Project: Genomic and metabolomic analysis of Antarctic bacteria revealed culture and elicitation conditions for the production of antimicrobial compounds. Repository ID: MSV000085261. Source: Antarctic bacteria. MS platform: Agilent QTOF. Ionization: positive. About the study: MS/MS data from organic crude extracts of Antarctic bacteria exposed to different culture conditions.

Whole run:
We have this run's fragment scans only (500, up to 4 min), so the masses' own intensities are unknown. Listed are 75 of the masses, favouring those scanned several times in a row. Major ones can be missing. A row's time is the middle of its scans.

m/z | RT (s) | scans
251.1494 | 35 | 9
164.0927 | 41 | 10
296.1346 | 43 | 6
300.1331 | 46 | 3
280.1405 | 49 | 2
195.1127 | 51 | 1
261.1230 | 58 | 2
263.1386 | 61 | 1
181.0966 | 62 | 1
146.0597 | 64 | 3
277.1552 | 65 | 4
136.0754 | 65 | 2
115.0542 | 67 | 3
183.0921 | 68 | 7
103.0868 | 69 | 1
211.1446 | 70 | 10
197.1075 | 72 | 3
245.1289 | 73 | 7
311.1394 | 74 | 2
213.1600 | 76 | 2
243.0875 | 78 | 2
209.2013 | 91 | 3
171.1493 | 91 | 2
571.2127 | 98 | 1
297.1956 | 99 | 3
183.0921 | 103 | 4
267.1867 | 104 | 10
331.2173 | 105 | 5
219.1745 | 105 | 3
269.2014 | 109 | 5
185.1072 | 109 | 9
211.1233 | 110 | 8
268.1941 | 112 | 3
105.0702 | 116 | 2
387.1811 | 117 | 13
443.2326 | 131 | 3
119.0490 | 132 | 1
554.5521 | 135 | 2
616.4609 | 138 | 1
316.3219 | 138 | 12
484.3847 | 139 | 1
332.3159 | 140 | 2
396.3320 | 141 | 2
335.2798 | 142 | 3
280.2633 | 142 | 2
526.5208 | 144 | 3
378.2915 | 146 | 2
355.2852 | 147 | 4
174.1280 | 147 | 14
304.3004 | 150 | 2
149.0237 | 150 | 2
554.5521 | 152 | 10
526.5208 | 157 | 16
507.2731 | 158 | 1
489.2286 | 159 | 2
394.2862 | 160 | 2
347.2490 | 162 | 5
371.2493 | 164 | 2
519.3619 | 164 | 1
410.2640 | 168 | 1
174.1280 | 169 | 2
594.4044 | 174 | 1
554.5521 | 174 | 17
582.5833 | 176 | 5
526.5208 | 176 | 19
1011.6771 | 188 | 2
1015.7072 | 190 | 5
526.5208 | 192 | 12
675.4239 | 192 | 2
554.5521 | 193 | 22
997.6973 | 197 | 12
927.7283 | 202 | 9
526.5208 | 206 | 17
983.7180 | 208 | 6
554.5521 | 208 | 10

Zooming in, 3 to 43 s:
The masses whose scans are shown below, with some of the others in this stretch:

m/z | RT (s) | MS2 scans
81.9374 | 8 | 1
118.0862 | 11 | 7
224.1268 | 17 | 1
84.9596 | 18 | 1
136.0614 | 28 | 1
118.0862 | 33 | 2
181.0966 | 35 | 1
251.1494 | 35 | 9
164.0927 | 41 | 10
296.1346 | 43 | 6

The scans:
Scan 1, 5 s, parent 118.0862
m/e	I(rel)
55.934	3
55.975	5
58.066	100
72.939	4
The ion is C5H12NO2+.
Annotated peaks: 58.066 C3H8N+

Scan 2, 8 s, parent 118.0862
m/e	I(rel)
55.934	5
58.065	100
The ion is C5H12NO2+. This scan alone may not settle the call.
Annotated peaks: 58.065 C3H8N+

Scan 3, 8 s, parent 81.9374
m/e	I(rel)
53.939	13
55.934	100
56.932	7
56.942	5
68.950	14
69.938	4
Reads as inorganic or metal-containing ion.

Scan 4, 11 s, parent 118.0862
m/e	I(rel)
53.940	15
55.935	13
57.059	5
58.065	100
The ion is C5H12NO2+.
Annotated peaks: 58.065 C3H8N+

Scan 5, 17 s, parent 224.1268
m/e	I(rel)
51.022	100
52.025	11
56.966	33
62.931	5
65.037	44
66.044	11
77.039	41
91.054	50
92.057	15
The ion is C12H18NO3+. This scan alone may not settle the call.
Annotated peaks: 91.054 C7H7+; 77.039 C6H5+; 51.022 C4H3+

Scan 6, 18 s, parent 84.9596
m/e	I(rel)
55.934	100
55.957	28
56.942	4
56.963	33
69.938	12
Reads as inorganic or metal-containing ion.

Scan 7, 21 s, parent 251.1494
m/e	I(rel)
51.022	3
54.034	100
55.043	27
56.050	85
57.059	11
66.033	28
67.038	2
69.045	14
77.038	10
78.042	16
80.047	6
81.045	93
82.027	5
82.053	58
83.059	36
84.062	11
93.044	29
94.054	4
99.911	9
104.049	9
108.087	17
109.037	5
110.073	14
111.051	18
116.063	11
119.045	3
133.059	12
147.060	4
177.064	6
Candidate ion formulas, none certain: C12H19N4O2+ 0.12. Low-mass fragments fit 81.045 C4H5N2+, 69.045 C3H5N2+, 56.050 C3H6N+, 54.034 C3H4N+.

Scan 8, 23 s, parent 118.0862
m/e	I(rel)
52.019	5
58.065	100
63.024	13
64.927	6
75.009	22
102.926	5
The ion is C5H12NO2+.
Annotated peaks: 58.065 C3H8N+; 52.019 C3H2N+

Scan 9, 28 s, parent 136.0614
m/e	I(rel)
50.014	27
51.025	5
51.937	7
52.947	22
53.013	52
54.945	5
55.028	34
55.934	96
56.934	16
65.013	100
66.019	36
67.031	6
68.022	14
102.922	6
The ion is C5H6N5+. This scan alone may not settle the call.
Annotated peaks: 65.013 C3HN2+; 55.028 C2H3N2+; 53.013 C2HN2+

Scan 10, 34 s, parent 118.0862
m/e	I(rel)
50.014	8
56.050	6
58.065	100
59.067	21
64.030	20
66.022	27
The ion is C5H12NO2+.
Annotated peaks: 58.065 C3H8N+; 56.050 C3H6N+

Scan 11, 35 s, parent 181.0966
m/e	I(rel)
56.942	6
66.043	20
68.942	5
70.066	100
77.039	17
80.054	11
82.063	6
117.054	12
Tentative composition C9H13N2O2+.
Annotated peaks: 77.039 C6H5+; 70.066 C4H8N+

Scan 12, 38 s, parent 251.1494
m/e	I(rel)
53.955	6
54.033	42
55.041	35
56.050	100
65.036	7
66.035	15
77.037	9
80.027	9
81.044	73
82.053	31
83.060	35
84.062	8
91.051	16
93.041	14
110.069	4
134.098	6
Candidate ion formulas, none certain: C12H19N4O2+ 0.25. Low-mass fragments fit 66.035 C4H4N+, 56.050 C3H6N+, 54.033 C3H4N+.

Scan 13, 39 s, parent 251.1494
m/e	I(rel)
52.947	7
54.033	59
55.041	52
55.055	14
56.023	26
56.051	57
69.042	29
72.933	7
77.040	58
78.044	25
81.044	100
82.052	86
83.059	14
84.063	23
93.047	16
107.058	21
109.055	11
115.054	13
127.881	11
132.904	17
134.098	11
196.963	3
Candidate ion formulas, none certain: C12H19N4O2+ 0.16. Low-mass fragments fit 115.054 C9H7+, 56.051 C3H6N+, 55.055 C4H7+, 54.033 C3H4N+.

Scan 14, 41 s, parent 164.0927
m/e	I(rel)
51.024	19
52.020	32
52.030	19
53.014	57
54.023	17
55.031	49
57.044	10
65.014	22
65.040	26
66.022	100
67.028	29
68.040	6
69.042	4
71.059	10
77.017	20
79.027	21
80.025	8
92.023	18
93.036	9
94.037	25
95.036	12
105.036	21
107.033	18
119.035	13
Likely 6-dimethylaminopurine, CN(C)c1ncnc2nc[nH]c12 (C7H9N5, [M+H]+).
Annotated peaks: 119.035 C5H3N4+; 107.033 C4H3N4+; 92.023 C4H2N3+; 80.025 C3H2N3+; 71.059 C3H7N2+; 65.014 C3HN2+; 57.044 C2H5N2+; 53.014 C2HN2+; 51.024 C4H3+
Possible structures for C7H9N5 [M+H]+ (probability): 6-dimethylaminopurine, CN(C)c1ncnc2nc[nH]c12 88%; something else 12%

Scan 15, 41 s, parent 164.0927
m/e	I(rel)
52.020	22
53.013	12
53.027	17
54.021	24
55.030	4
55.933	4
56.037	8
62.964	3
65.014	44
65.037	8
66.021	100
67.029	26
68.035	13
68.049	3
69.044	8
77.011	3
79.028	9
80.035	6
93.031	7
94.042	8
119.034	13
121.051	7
The ion is C7H10N5+.
Annotated peaks: 121.051 C5H5N4+; 119.034 C5H3N4+; 79.028 C4H3N2+; 69.044 C3H5N2+; 67.029 C3H3N2+; 65.014 C3HN2+; 53.013 C2HN2+; 52.020 C3H2N+

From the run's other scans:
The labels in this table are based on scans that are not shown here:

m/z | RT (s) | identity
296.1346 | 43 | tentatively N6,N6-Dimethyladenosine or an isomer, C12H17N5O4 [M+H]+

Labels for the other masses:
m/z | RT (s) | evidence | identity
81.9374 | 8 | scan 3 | probably an inorganic or metal-containing ion
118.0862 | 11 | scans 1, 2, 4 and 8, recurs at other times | C5H12NO2+ (perhaps background, or a peak's tail)
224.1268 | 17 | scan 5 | probably C12H18NO3+
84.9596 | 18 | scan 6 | probably an inorganic or metal-containing ion
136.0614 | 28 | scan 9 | probably C5H6N5+
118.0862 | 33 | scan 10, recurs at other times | C5H12NO2+ (perhaps background, or a peak's tail)
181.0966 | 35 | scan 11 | tentatively C9H13N2O2+
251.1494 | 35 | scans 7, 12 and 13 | no label
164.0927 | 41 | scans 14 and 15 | likely 6-dimethylaminopurine, C7H9N5 [M+H]+